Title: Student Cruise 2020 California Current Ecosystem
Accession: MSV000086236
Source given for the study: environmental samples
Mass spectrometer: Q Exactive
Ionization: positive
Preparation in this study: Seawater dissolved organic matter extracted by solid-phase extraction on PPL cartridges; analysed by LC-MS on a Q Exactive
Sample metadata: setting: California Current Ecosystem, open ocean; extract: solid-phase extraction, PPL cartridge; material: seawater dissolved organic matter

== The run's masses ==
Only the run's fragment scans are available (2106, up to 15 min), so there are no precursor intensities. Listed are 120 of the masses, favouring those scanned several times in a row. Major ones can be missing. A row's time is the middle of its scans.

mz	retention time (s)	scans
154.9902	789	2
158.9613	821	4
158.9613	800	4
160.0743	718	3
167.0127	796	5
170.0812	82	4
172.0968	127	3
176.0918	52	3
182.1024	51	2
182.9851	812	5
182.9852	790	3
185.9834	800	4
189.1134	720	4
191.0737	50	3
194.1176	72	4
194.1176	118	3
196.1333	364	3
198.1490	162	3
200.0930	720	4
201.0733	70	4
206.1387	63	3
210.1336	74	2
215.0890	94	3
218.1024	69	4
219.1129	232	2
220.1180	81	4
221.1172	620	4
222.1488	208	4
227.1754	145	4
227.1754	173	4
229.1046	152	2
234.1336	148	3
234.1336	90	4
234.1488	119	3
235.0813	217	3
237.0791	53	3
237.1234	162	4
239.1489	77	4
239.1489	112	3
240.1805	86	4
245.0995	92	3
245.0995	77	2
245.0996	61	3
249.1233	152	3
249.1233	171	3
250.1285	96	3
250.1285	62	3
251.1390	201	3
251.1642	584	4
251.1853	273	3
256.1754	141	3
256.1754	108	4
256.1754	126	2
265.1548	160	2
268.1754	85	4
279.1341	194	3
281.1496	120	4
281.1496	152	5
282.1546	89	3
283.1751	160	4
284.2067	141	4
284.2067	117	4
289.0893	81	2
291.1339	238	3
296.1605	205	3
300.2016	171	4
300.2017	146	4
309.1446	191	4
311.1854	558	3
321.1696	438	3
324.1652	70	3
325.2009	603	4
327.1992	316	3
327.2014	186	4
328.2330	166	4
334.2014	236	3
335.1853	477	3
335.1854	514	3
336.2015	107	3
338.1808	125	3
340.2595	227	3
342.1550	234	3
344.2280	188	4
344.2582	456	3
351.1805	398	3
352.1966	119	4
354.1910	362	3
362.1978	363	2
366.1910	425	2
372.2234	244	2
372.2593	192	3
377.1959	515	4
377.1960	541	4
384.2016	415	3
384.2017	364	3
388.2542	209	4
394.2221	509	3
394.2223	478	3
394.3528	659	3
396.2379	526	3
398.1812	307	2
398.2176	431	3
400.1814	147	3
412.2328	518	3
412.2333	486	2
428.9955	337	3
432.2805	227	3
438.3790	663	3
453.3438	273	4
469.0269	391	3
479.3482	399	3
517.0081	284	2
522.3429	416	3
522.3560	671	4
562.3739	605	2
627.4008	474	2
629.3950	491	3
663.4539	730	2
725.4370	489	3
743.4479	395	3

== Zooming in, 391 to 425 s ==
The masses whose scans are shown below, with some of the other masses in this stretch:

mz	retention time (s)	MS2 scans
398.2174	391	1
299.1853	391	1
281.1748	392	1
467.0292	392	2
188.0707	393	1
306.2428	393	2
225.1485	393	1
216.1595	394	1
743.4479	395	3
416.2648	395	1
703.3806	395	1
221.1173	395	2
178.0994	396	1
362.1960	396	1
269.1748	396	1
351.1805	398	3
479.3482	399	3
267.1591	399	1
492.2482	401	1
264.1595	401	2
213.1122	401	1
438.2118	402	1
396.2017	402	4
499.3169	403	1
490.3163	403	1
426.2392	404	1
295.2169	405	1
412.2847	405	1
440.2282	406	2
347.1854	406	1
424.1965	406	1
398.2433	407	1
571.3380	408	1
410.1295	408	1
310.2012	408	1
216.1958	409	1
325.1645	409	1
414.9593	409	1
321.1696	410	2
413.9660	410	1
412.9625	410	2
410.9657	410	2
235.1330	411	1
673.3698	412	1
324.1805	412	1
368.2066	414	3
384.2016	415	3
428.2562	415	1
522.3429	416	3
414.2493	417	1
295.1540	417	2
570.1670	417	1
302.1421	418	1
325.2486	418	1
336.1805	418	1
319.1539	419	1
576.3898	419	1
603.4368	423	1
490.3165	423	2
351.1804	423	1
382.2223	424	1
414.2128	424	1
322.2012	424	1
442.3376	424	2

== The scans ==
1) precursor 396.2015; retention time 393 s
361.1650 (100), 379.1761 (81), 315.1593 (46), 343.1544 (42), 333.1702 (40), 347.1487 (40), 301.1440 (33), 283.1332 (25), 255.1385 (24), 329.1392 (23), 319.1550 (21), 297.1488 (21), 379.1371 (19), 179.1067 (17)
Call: Assigned product ions: 379.1761 C20H27O7+, 361.1650 C20H25O6+, 343.1544 C20H23O5+, 333.1702 C19H25O5+, 315.1593 C19H23O4+, 301.1440 C18H21O4+. C20H30NO7+; most likely C20H26O7 as [M+NH4]+. No structure assigned. Confidence 0.97.

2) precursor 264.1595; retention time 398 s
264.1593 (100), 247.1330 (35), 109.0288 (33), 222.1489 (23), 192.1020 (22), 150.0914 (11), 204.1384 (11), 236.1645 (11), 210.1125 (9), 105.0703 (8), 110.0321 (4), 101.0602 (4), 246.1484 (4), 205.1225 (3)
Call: Fragment formulas: 247.1330 C15H19O3+, 222.1489 C13H20NO2+, 192.1020 C11H14NO2+, 109.0288 C6H5O2+. Ion formula C15H22NO3+; adduct and structure open. Confidence 1.00.

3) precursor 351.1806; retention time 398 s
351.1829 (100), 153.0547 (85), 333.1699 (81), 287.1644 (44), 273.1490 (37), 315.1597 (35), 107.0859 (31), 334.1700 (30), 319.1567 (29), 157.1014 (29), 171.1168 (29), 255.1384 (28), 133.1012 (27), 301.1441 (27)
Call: Peaks explained: 333.1699 C19H25O5+, 287.1644 C18H23O3+, 153.0547 C8H9O3+. Ion formula C19H27O6+; adduct and structure open. Confidence 1.00.

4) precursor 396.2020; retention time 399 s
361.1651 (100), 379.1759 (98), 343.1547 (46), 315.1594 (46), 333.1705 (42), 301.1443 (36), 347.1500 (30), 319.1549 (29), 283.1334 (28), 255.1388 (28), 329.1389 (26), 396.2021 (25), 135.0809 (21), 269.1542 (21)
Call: Assigned product ions: 379.1759 C20H27O7+, 361.1651 C20H25O6+, 343.1547 C20H23O5+. C20H30NO7+; most likely C20H26O7 as [M+NH4]+. No structure assigned. Confidence 0.96.

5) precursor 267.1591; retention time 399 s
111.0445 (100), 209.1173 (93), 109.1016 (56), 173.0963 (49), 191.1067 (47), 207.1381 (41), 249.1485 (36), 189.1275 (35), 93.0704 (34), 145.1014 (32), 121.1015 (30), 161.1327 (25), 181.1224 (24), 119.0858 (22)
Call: Peaks explained: 209.1173 C12H17O3+, 207.1381 C13H19O2+, 191.1067 C12H15O2+, 173.0963 C12H13O+, 111.0445 C6H7O2+, 109.1016 C8H13+. C15H23O4+; most likely C15H22O4 as [M+H]+. No structure assigned. Confidence 0.80.

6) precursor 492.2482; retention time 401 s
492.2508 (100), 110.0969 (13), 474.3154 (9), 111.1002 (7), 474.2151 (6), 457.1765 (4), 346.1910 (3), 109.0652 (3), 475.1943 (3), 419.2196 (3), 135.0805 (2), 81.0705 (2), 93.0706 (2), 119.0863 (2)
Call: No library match. Formula: undetermined. Neutral losses: C6H10O4 to 346.1910. Small ions: 135.0805 C9H11O+, 110.0969 C7H12N+, 109.0652 C7H9O+, 93.0706 C7H9+, 81.0705 C6H9+.

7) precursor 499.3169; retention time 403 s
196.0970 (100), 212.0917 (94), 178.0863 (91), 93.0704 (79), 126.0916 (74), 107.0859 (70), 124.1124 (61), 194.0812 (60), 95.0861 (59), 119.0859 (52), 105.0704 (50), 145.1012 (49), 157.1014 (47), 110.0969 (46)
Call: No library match. Candidate ion formulas, none certain: C29H43N2O5+ 0.77. If C29H43N2O5+: peaks explained: 212.0917 C10H14NO4+, 196.0970 C10H14NO3+, 178.0863 C10H12NO2+, 93.0704 C7H9+.

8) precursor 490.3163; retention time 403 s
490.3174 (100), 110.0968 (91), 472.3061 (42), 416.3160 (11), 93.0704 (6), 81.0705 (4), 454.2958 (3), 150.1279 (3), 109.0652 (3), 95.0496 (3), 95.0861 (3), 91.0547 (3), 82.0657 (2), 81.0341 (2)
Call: Fragments: 472.3061 C28H42NO5+, 416.3160 C26H42NO3+, 110.0968 C7H12N+. Ion formula C28H44NO6+; adduct and structure open. Confidence 1.00.

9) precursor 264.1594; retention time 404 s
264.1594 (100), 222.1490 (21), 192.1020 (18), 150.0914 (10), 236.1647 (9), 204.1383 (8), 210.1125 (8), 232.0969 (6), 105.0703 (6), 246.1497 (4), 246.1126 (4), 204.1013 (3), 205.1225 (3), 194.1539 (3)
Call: Ion formula C15H22NO3+; adduct and structure open. Confidence 1.00.

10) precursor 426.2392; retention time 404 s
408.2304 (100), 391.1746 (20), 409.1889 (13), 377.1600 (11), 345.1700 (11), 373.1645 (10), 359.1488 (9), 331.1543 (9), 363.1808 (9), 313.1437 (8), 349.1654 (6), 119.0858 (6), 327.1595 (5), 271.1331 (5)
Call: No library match. Candidate ion formulas, none certain: C24H32N3O4+ 0.76. Top candidate: [M+H]+ of C24H31N3O4. If C24H32N3O4+: fragments: 408.2304 C24H30N3O3+, 313.1437 C19H21O4+. Neutral losses: H2O to 408.2304.

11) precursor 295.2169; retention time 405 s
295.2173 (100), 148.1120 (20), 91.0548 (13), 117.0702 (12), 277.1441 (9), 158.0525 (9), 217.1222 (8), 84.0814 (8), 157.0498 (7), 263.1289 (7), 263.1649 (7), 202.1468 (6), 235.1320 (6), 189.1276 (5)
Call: Assigned ions: 148.1120 C10H14N+, 117.0702 C9H9+, 91.0548 C7H7+, 84.0814 C5H10N+. Ion formula C20H27N2+; adduct and structure open.

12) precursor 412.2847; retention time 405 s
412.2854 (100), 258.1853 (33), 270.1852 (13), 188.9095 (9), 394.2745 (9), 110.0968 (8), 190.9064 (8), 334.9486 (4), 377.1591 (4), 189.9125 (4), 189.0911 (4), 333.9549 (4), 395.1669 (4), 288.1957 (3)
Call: Fragment formulas: 394.2745 C26H36NO2+, 288.1957 C18H26NO2+, 270.1852 C18H24NO+, 258.1853 C17H24NO+, 189.0911 C12H13O2+, 110.0968 C7H12N+. Tentative composition C26H38NO3+. Confidence 0.75.

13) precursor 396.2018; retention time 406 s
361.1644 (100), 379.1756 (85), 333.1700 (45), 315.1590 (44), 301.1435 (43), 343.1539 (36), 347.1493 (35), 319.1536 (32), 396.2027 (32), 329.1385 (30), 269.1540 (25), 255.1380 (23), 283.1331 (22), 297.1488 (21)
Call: Peaks explained: 379.1756 C20H27O7+, 347.1493 C19H23O6+, 343.1539 C20H23O5+, 333.1700 C19H25O5+, 315.1590 C19H23O4+, 301.1435 C18H21O4+. C20H30NO7+; most likely C20H26O7 as [M+NH4]+. No structure assigned. Confidence 0.96.

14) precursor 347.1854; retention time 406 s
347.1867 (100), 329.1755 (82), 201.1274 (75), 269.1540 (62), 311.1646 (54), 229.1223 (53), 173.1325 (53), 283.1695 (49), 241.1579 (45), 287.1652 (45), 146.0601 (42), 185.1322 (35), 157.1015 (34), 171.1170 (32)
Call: Peaks explained: 329.1755 C20H25O4+, 269.1540 C18H21O2+, 201.1274 C14H17O+. Ion formula C20H27O5+; adduct and structure open. Confidence 1.00.

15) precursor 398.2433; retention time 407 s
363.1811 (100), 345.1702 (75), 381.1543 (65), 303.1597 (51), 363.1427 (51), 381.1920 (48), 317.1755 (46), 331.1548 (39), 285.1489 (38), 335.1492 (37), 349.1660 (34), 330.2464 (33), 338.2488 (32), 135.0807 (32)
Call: Probably not a sample metabolite as such: calcium adduct ion, CaC17H39N2O4Na+. Confidence 0.52.

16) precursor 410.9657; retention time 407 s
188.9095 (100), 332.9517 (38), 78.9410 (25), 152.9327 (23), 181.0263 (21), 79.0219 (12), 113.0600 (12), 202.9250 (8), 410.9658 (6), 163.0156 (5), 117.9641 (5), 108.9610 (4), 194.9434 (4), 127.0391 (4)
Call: Reads as inorganic or metal-containing ion. Confidence 0.80.

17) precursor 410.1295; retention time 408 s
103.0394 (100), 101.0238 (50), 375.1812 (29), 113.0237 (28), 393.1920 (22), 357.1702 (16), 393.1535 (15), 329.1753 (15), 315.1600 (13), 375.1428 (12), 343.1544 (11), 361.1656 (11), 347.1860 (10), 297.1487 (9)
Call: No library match. Formula: undetermined. Small ions: 113.0237 C5H5O3+, 103.0394 C4H7O3+, 101.0238 C4H5O3+.

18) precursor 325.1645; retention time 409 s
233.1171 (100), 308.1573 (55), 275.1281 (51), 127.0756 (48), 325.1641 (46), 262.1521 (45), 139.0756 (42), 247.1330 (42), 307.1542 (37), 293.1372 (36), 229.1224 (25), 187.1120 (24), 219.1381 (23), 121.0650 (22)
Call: Fragment formulas: 275.1281 C16H19O4+, 233.1171 C14H17O3+, 127.0756 C7H11O2+. C17H25O6+; most likely C17H24O6 as [M+H]+. No structure assigned. Confidence 0.84.

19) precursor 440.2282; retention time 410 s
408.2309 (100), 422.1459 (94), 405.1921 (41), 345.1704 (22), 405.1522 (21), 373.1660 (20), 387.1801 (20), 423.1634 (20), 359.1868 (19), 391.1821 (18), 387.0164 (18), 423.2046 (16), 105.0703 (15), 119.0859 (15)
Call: C22H34NO8+; most likely C22H30O8 as [M+NH4]+. No structure assigned. Confidence 0.75.
Structure candidates for C22H30O8 [M+NH4]+, most likely first: Picrasin F, COC1=CC(C)C2CC3OC(=O)CC4(O)C(C)(O)C5OCOC5C(C2(C)C1=O)C34C 0.13 | COC(=O)C12CCCC3(C(OC)OC1O)C1CC4(O)OC(=O)C=C4C(C)C1CCC23 0.03 | other 0.84

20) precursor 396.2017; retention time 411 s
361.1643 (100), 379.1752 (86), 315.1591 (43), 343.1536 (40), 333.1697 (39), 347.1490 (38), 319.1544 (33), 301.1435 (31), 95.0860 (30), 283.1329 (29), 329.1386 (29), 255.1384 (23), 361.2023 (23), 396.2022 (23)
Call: Assigned product ions: 379.1752 C20H27O7+, 315.1591 C19H23O4+. C20H30NO7+; most likely C20H26O7 as [M+NH4]+. No structure assigned. Confidence 0.96.

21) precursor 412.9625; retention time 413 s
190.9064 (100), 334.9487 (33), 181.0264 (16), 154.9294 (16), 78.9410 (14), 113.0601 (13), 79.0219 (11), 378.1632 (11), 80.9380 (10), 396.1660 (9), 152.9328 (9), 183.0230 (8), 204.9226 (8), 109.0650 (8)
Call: Reads as inorganic or metal-containing ion. This scan alone may not settle the call. Confidence 0.78.

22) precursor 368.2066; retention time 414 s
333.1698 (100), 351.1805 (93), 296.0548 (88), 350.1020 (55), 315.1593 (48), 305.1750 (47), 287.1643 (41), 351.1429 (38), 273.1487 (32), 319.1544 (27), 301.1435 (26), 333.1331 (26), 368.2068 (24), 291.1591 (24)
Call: Fragments: 351.1805 C19H27O6+, 333.1698 C19H25O5+, 315.1593 C19H23O4+, 305.1750 C18H25O4+. C19H30NO6+; most likely C19H26O6 as [M+NH4]+. No structure assigned. Confidence 0.96.

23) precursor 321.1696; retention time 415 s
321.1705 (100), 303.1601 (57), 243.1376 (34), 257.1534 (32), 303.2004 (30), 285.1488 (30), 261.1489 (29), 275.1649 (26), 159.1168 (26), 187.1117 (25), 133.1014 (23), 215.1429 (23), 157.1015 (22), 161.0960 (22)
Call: C18H25O5+; most likely C18H24O5 as [M+H]+. No structure assigned. Confidence 0.89.

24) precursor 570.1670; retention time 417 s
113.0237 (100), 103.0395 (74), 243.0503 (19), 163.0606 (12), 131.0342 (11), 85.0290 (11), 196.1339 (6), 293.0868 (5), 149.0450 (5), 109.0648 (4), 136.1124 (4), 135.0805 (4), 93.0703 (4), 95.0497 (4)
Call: Assigned product ions: 113.0237 C5H5O3+, 103.0395 C4H7O3+. C21H32NO17+; most likely C21H28O17 as [M+NH4]+. No structure assigned. Confidence 0.89. Class: Carboxylic acids and derivatives.

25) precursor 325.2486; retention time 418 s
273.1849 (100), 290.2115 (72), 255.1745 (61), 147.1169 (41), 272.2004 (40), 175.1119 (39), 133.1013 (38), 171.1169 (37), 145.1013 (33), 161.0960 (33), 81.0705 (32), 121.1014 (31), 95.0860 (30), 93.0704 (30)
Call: Tentative composition C18H33N2O3+. The call may need more than this one scan. Confidence 0.66.

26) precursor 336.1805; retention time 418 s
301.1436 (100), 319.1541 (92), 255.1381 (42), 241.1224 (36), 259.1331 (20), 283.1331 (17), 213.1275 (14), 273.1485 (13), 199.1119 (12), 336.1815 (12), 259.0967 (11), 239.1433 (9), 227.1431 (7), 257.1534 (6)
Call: Fragments: 319.1541 C18H23O5+, 301.1436 C18H21O4+, 255.1381 C17H19O2+, 241.1224 C16H17O2+. C18H26NO5+; most likely C18H22O5 as [M+NH4]+. No structure assigned. Confidence 0.99.

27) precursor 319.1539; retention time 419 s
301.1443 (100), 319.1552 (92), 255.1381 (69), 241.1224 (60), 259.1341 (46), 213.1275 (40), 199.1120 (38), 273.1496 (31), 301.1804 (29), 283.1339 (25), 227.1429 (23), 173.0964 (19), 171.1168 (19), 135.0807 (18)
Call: Comes out with scan 26, and the two masses fit one molecule, C18H22O5, as [M+NH4]+ there and [M+H]+ here. The ion is then C18H23O5+.

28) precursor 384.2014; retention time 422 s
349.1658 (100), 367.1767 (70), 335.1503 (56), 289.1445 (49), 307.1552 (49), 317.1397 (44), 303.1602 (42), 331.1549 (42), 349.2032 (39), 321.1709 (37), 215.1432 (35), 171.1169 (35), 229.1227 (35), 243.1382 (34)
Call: Fragment formulas: 367.1767 C19H27O7+, 349.1658 C19H25O6+, 335.1503 C18H23O6+. C19H30NO7+; most likely C19H26O7 as [M+NH4]+. No structure assigned. Confidence 0.91.

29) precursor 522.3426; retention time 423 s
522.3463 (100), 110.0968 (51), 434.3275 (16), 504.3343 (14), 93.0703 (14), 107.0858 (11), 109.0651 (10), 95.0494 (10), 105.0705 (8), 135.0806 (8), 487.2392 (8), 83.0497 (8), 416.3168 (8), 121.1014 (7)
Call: Assigned product ions: 504.3343 C29H46NO6+, 434.3275 C26H44NO4+, 110.0968 C7H12N+, 93.0703 C7H9+. Ion formula C29H48NO7+; adduct and structure open. Confidence 1.00.

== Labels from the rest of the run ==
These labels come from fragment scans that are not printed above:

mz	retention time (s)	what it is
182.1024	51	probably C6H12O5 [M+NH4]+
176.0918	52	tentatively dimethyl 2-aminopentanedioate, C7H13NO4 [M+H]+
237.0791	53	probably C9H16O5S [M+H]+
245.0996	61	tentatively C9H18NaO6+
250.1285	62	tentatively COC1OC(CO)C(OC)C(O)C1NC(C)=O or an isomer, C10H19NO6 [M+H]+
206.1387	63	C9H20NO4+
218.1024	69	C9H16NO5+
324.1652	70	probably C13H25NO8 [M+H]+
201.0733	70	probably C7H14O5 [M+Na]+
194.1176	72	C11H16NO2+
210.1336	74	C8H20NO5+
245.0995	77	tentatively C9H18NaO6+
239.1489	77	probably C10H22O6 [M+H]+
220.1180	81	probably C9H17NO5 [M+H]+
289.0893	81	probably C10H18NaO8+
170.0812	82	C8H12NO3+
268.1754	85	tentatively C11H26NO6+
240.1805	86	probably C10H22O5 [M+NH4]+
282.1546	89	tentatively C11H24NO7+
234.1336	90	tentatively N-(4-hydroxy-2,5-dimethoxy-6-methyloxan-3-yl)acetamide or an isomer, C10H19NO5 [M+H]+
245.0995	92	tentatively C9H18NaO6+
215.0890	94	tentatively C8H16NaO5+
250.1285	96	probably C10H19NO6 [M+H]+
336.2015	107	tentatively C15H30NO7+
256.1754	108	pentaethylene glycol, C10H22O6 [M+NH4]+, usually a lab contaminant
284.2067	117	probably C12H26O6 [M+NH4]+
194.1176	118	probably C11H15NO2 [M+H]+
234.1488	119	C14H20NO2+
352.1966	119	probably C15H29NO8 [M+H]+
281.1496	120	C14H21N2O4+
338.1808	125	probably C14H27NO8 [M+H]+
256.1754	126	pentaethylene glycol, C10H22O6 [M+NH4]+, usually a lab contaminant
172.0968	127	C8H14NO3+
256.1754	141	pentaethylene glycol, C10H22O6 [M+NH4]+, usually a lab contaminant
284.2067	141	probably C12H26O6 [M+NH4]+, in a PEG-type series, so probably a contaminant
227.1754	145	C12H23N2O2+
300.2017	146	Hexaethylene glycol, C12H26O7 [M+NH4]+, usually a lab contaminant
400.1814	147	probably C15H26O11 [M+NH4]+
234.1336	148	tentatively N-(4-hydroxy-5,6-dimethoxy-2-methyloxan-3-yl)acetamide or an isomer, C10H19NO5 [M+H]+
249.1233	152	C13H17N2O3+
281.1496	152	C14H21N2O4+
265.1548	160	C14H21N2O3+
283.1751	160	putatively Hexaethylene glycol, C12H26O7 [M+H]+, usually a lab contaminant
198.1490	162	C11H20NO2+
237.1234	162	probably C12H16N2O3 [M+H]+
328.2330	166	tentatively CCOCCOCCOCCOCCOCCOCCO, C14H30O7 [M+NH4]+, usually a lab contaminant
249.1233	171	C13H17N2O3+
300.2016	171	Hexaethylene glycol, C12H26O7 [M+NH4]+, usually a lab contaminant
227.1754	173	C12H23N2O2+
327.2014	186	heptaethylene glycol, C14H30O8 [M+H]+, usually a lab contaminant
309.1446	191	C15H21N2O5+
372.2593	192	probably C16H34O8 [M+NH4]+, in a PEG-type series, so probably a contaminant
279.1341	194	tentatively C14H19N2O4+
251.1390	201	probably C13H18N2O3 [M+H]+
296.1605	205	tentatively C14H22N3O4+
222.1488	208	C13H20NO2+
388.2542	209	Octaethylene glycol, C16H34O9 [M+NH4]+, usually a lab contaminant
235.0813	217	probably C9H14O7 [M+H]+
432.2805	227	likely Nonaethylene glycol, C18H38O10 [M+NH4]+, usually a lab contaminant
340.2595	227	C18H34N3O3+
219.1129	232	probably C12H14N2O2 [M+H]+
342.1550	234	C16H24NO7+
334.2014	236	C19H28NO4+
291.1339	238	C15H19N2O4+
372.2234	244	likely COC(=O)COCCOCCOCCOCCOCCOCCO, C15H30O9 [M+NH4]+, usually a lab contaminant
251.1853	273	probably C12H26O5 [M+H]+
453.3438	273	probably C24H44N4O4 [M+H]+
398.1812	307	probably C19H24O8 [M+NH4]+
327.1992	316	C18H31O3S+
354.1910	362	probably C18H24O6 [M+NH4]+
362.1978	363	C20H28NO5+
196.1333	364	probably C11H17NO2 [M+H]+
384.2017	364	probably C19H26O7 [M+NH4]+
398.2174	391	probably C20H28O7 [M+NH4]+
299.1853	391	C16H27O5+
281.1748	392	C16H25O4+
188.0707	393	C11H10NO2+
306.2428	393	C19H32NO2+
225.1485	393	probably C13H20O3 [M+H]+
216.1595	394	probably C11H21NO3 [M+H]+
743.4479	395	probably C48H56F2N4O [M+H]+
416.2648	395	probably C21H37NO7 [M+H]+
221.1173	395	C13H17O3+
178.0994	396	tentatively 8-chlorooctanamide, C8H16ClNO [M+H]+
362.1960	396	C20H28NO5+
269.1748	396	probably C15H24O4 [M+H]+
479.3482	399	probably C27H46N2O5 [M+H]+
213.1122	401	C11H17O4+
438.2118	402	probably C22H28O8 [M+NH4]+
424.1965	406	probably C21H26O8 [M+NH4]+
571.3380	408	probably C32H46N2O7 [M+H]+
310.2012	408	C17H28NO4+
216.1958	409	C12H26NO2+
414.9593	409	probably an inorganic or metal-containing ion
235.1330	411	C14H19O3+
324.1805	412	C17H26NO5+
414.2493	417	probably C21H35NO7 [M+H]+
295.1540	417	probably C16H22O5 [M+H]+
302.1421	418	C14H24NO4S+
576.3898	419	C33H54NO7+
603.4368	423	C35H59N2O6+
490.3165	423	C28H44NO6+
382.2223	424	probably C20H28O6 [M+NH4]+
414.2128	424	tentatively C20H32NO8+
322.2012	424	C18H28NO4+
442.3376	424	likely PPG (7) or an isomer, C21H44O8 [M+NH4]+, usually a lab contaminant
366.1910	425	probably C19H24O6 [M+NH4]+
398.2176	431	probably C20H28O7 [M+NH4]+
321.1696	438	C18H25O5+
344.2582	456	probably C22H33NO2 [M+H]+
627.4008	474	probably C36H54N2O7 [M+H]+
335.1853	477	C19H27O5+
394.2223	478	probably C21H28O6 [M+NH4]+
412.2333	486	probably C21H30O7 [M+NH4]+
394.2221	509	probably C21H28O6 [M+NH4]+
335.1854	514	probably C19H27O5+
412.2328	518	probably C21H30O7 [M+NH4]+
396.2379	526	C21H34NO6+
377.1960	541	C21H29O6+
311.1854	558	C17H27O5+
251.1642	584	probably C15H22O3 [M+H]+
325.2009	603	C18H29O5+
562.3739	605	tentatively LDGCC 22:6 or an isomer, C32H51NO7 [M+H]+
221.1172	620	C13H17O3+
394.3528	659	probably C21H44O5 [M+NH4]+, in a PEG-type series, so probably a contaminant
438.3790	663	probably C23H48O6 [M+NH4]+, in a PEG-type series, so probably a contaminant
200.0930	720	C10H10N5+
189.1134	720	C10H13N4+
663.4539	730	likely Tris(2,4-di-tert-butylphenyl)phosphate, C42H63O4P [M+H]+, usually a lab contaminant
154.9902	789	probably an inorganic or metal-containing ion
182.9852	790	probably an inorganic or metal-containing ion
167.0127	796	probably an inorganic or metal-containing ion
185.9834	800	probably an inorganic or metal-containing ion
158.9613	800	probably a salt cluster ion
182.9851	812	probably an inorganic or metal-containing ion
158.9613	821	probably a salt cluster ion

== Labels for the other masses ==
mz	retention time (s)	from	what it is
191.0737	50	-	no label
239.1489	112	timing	probably [M+H]+ of the molecule that gives 256.1754 (pentaethylene glycol), usually a lab contaminant
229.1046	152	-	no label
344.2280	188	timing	probably [M+NH4]+ of the molecule that gives 327.2014 (heptaethylene glycol), usually a lab contaminant
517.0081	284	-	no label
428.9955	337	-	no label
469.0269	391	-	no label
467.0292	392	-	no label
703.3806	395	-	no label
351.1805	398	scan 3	C19H27O6+
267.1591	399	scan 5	probably C15H22O4 [M+H]+
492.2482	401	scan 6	no label
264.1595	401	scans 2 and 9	C15H22NO3+
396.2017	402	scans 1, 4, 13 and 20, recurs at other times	probably C20H26O7 [M+NH4]+ (perhaps background, or a peak's tail)
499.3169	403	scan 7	no label
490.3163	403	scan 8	C28H44NO6+
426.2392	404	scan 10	no label
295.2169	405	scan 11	probably C20H27N2+
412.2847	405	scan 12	tentatively C26H38NO3+
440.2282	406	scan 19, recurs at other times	probably C22H30O8 [M+NH4]+ (perhaps background, or a peak's tail)
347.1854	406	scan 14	C20H27O5+
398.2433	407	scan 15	probably a calcium adduct ion
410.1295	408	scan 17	no label
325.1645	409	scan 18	probably C17H24O6 [M+H]+
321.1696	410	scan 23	probably C18H24O5 [M+H]+
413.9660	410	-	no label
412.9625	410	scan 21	probably an inorganic or metal-containing ion
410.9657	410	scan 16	probably an inorganic or metal-containing ion
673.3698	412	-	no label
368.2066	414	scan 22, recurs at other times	probably C19H26O6 [M+NH4]+ (perhaps background, or a peak's tail)
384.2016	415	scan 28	probably C19H26O7 [M+NH4]+
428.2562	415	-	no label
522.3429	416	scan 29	C29H48NO7+
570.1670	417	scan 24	probably C21H28O17 [M+NH4]+
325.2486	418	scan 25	tentatively C18H33N2O3+
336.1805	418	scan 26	probably C18H22O5 [M+NH4]+
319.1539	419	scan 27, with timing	probably [M+H]+ of the molecule that gives 336.1805 (C18H22O5)
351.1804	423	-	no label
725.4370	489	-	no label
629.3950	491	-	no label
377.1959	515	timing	probably [M+H-H2O]+ of the molecule that gives 412.2328 (C21H30O7)
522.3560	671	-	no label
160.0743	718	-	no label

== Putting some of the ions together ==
- At 108 s, 2 masses probably come from one molecule, pentaethylene glycol (C10H22O6), usually a lab contaminant: 256.1754 [M+NH4]+ and 239.1489 [M+H]+.
- At 186 s, 2 masses probably come from one molecule, heptaethylene glycol (C14H30O8), usually a lab contaminant: 327.2014 [M+H]+ and 344.2280 [M+NH4]+.
- At 418 s, 2 masses probably come from one molecule, C18H22O5: 336.1805 [M+NH4]+ and 319.1539 [M+H]+.
- At 518 s, 2 masses probably come from one molecule, C21H30O7: 412.2328 [M+NH4]+ and 377.1959 [M+H-H2O]+.